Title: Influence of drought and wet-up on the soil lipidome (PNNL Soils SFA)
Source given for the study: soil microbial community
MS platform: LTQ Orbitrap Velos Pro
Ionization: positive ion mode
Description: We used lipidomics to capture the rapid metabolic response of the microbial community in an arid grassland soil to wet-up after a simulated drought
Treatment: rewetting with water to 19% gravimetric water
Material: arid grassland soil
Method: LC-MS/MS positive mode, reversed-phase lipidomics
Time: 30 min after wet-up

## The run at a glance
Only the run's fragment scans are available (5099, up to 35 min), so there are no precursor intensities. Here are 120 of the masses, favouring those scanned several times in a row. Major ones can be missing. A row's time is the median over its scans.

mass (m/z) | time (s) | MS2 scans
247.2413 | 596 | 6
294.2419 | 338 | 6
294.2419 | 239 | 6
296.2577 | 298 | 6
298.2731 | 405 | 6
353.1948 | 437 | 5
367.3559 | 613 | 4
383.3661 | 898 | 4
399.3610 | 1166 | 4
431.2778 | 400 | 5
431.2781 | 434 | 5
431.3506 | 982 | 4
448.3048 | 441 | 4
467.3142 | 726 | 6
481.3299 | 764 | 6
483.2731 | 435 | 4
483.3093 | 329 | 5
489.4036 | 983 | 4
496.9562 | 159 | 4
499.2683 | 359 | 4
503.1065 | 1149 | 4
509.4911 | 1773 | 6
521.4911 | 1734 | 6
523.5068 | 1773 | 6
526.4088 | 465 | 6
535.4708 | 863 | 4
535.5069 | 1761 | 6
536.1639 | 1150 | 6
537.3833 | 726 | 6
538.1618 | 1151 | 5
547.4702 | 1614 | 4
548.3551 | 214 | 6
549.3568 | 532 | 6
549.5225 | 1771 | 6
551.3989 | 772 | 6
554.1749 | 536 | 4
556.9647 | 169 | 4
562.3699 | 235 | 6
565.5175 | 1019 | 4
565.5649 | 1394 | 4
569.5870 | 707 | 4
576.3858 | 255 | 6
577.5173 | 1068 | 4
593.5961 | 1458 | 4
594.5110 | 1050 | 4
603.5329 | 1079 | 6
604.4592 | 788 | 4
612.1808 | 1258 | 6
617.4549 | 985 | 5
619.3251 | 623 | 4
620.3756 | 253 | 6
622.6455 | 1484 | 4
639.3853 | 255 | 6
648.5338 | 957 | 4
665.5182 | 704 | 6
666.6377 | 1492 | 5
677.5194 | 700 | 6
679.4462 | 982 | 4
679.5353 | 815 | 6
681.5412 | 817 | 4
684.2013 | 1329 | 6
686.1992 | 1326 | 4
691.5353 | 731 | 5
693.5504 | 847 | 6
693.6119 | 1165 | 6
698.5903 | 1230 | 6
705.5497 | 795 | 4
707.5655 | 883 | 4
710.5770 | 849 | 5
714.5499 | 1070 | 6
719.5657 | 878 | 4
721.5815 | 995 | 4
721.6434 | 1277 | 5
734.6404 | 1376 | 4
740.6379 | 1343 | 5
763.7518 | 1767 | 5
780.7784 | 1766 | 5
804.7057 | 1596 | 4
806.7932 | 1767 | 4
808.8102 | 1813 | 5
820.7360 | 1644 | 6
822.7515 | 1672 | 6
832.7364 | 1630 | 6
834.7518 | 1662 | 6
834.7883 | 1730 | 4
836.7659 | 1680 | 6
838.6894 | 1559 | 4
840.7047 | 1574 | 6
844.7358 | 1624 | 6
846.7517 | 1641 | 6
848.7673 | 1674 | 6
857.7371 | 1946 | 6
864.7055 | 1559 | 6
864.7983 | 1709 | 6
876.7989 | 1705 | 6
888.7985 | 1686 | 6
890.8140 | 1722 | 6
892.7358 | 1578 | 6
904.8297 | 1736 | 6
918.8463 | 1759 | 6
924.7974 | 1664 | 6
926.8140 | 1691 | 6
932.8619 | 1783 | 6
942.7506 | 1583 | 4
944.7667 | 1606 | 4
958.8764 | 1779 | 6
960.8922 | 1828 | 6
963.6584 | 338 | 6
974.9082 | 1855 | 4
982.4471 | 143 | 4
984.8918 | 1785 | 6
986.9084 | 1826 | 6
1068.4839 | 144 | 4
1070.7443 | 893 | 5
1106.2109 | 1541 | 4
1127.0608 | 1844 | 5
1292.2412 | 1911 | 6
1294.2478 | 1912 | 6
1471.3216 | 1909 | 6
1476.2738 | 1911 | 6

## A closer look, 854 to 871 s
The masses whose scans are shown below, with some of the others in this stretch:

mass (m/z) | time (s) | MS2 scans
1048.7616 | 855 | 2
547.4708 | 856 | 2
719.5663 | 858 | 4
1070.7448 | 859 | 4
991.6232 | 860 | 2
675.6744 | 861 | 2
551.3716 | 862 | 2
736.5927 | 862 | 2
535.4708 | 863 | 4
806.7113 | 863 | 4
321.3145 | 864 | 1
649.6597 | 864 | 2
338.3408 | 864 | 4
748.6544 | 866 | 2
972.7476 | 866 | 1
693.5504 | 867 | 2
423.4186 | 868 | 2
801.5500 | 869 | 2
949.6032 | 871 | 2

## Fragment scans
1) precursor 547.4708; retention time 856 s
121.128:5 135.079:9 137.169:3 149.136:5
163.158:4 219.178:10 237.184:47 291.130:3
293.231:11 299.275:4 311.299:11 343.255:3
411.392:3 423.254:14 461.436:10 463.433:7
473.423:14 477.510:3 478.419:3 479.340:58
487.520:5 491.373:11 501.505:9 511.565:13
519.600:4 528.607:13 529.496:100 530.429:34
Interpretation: Tentative composition C35H63O4+. Some main peaks are unassigned, so the spectrum may be mixed.

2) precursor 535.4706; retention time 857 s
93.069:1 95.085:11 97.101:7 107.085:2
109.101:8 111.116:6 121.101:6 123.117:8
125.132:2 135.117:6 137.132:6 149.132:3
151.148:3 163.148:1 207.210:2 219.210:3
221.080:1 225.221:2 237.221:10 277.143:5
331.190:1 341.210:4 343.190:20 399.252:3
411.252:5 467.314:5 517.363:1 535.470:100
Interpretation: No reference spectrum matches. Formula: undetermined. Small ions: 163.148 C12H19+, 151.148 C11H19+, 149.132 C11H17+, 137.132 C10H17+, 135.117 C10H15+, 125.132 C9H17+, 123.117 C9H15+, 121.101 C9H13+, 111.116 C8H15+, 109.101 C8H13+, 107.085 C8H11+, 97.101 C7H13+, 95.085 C7H11+, 93.069 C7H9+.

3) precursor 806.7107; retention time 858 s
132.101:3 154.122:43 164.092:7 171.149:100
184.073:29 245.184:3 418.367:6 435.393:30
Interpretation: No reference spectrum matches. Formula: undetermined. Small ions: 171.149 C9H19N2O+, 164.092 C7H10N5+, 154.122 C9H16NO+.

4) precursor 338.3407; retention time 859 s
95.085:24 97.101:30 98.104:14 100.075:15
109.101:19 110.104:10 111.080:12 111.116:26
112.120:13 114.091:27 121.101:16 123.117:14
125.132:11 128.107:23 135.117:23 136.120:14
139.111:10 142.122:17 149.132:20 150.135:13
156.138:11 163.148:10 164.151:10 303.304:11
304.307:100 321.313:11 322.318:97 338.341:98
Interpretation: The ion is C22H44NO+. (p = 0.92).
Peak formulas, by exact mass:
- 338.341: C22H44NO+ (precursor)
- 321.313: C22H41O+ (NH3 lost)
- 303.304: C22H39+ (H2O + NH3 lost)
- 163.148: C12H19+
- 156.138: C9H18NO+ (C13H26 lost)
- 149.132: C11H17+
- 142.122: C8H16NO+ (C14H28 lost)
- 139.111: C9H15O+ (C13H29N lost)
- 135.117: C10H15+
- 128.107: C7H14NO+
- 125.132: C9H17+
- 123.117: C9H15+
- 121.101: C9H13+
- 114.091: C6H12NO+
- 111.116: C8H15+
- 111.080: C7H11O+
- 109.101: C8H13+
- 100.075: C5H10NO+
- 97.101: C7H13+
- 95.085: C7H11+

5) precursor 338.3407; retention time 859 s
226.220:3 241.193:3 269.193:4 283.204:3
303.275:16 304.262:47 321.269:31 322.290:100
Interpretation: Tentative composition C22H44NO+. A better scan would help confirm this. Some main peaks are unassigned, so the spectrum may be mixed.

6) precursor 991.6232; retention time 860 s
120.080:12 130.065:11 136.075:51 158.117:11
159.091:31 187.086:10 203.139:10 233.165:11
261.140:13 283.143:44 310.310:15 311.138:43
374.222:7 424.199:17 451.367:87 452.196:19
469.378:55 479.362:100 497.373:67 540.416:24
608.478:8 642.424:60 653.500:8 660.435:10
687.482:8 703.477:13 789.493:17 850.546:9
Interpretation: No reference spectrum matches. Formula: undetermined. Small ions: 159.091 C10H11N2+, 158.117 C8H16NO2+, 136.075 C8H10NO+, 130.065 C9H8N+, 120.080 C8H10N+. Often a marker: 159.091 (tryptophan immonium), 136.075 (tyrosine immonium); isomers are possible.

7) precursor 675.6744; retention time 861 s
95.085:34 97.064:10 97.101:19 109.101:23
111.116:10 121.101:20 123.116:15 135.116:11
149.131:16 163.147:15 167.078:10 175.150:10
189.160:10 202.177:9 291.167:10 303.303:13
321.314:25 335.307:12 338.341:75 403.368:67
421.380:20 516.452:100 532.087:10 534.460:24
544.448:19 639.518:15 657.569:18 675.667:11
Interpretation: Tentative composition C44H87N2O2+. Another ion of the same compound would help confirm this.

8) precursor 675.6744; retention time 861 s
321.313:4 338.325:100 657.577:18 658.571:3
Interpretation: Tentative composition C44H87N2O2+. Another ion of the same compound would help confirm this. Some main peaks are unassigned, so the spectrum may be mixed.

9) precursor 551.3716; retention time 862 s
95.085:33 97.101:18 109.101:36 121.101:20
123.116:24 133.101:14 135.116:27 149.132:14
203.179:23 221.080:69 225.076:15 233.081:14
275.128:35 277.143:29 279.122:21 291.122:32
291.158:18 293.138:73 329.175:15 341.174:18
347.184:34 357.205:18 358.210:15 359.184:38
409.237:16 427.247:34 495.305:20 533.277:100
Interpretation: Tentative composition C35H51O5+. (p = 0.72). Likely class: Prenol lipids.
Peak formulas, by exact mass:
- 427.247: C26H35O5+ (C9H16 lost)
- 409.237: C26H33O4+ (C9H18O lost)
- 359.184: C21H27O5+ (C14H24 lost)
- 357.205: C22H29O4+ (C13H22O lost)
- 347.184: C20H27O5+
- 341.174: C21H25O4+
- 329.175: C20H25O4+
- 293.138: C16H21O5+
- 291.158: C17H23O4+
- 291.122: C16H19O5+
- 279.122: C15H19O5+
- 277.143: C16H21O4+
- 275.128: C16H19O4+
- 233.081: C13H13O4+
- 225.076: C11H13O5+
- 221.080: C12H13O4+
- 203.179: C15H23+
- 149.132: C11H17+
- 135.116: C10H15+
- 133.101: C10H13+
- 123.116: C9H15+
- 121.101: C9H13+
- 109.101: C8H13+
- 97.101: C7H13+
- 95.085: C7H11+
Structure candidates for C35H50O5 [M+H]+, most likely first:
- CC(C)=CCCC1(C)C(CC=C(C)C)CC2(CC=C(C)C)C(=O)C1(C(=O)C(C)C)C(=O)C1=C2OC(C)(C)C2OC12 (in silico), p=0.06
- CC(C)=CCCC(C)=CCC12CC3C(C4OC4(C)C)C(CC=C(C)C)(C1=O)C(=O)C(C(=O)C(C)C)(C2=O)C3(C)C, p=0.04
- other, p=0.90

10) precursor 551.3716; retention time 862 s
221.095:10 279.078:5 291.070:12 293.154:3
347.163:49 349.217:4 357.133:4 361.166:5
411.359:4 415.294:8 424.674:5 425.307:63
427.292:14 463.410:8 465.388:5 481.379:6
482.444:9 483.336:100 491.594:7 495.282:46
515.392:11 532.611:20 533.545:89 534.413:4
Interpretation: Tentative composition C35H51O5+. A better scan would help confirm this. Some main peaks are unassigned, so the spectrum may be mixed.

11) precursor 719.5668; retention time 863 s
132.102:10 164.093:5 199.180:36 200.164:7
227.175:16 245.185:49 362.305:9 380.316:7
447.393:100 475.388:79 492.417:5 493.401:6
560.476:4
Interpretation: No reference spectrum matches. Tentative formulas, best first: C39H80N2O7P+ 0.50. Top candidate: [M+H]+ of C39H79N2O7P. Assuming C39H80N2O7P+: assigned ions: 560.476 C32H67NO4P+, 493.401 C27H58O5P+, 492.417 C27H59NO4P+, 475.388 C27H56O4P+, 447.393 C26H56O3P+, 380.316 C23H42NO3+, 362.305 C23H40NO2+, 245.185 C12H25N2O3+, 227.175 C12H23N2O2+, 200.164 C11H22NO2+, 199.180 C11H23N2O+, 132.102 C6H14NO2+.

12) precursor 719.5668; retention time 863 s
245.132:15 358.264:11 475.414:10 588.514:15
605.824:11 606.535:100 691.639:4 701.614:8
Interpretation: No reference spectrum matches. Tentative formulas, best first: C39H80N2O7P+ 0.22.

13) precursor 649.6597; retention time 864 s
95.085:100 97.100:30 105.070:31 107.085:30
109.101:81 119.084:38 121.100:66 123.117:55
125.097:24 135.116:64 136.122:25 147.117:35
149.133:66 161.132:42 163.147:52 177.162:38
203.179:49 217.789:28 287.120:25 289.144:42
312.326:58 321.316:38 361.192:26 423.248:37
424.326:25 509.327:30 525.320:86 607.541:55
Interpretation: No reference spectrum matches. Formula: undetermined. Small ions: 163.147 C12H19+, 161.132 C12H17+, 149.133 C11H17+, 135.116 C10H15+, 123.117 C9H15+, 121.100 C9H13+, 119.084 C9H11+, 109.101 C8H13+, 107.085 C8H11+, 105.070 C8H9+, 97.100 C7H13+, 95.085 C7H11+.

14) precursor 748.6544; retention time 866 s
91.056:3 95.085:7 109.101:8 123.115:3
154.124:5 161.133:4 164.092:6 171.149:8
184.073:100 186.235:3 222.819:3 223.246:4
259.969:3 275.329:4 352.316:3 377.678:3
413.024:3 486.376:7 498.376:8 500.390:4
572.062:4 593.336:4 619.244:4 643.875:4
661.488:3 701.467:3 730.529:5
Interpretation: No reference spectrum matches. Formula: undetermined. Small ions: 109.101 C8H13+, 95.085 C7H11+.

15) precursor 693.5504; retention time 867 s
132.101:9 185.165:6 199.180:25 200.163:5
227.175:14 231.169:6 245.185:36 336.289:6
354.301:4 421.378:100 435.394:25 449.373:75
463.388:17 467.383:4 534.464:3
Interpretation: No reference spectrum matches. Tentative formulas, best first: C37H78N2O7P+ 0.12. Small ions: 132.101 C6H14NO2+.

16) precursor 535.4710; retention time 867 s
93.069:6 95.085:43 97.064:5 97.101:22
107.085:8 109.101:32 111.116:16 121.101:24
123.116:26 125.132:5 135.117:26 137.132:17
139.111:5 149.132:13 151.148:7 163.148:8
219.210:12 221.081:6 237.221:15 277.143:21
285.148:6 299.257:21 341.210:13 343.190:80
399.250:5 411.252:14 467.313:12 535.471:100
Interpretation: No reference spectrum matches. Formula: undetermined. Small ions: 163.148 C12H19+, 151.148 C11H19+, 149.132 C11H17+, 139.111 C9H15O+, 137.132 C10H17+, 135.117 C10H15+, 125.132 C9H17+, 123.116 C9H15+, 121.101 C9H13+, 111.116 C8H15+, 109.101 C8H13+, 107.085 C8H11+, 97.101 C7H13+, 95.085 C7H11+, 93.069 C7H9+.

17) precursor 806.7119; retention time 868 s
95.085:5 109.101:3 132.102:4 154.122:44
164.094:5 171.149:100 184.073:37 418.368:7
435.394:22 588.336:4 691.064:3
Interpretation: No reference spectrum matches. Formula: undetermined. Small ions: 171.149 C9H19N2O+, 154.122 C9H16NO+.

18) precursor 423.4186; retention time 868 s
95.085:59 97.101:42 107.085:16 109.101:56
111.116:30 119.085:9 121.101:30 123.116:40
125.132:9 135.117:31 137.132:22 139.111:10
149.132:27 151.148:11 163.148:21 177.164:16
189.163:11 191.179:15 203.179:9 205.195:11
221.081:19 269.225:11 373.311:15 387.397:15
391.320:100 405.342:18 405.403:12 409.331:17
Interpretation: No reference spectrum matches. Formula: undetermined. Neutral losses: 2 H2O to 387.397. Small ions: 163.148 C12H19+, 151.148 C11H19+, 149.132 C11H17+, 139.111 C9H15O+, 137.132 C10H17+, 135.117 C10H15+, 125.132 C9H17+, 123.116 C9H15+, 121.101 C9H13+, 119.085 C9H11+, 111.116 C8H15+, 109.101 C8H13+, 107.085 C8H11+, 97.101 C7H13+, 95.085 C7H11+.

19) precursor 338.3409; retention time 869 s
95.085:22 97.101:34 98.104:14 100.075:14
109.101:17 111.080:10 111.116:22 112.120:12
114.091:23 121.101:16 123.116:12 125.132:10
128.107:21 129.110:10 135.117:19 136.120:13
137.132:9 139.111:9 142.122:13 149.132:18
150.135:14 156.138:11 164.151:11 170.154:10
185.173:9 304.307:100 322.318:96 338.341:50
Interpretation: The ion is C22H44NO+. (p = 0.92).
Peak formulas, by exact mass:
- 338.341: C22H44NO+ (precursor)
- 170.154: C10H20NO+ (C12H24 lost)
- 156.138: C9H18NO+ (C13H26 lost)
- 149.132: C11H17+
- 142.122: C8H16NO+ (C14H28 lost)
- 139.111: C9H15O+ (C13H29N lost)
- 137.132: C10H17+
- 135.117: C10H15+
- 128.107: C7H14NO+
- 125.132: C9H17+
- 123.116: C9H15+
- 121.101: C9H13+
- 114.091: C6H12NO+
- 111.116: C8H15+
- 111.080: C7H11O+
- 109.101: C8H13+
- 100.075: C5H10NO+
- 97.101: C7H13+
- 95.085: C7H11+

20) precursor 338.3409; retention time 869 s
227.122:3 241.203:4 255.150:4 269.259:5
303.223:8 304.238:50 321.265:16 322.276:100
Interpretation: Tentative composition C22H44NO+. A better scan would help confirm this. Some main peaks are unassigned, so the spectrum may be mixed.

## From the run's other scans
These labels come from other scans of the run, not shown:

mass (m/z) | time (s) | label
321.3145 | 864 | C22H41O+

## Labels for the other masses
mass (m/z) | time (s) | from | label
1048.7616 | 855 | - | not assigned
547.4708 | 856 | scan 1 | tentatively C35H63O4+ (the spectrum may be mixed)
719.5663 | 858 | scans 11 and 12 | not assigned
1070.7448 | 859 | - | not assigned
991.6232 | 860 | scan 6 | not assigned
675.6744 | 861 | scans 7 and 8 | tentatively C44H87N2O2+
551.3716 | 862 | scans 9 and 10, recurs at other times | tentatively C35H51O5+ (perhaps background, or a peak's tail)
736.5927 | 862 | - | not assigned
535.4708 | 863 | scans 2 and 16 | not assigned
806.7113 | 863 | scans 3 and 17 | not assigned
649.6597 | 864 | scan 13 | not assigned
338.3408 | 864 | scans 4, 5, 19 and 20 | C22H44NO+
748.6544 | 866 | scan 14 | not assigned
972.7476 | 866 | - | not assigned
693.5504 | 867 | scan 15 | not assigned
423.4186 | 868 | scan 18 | not assigned
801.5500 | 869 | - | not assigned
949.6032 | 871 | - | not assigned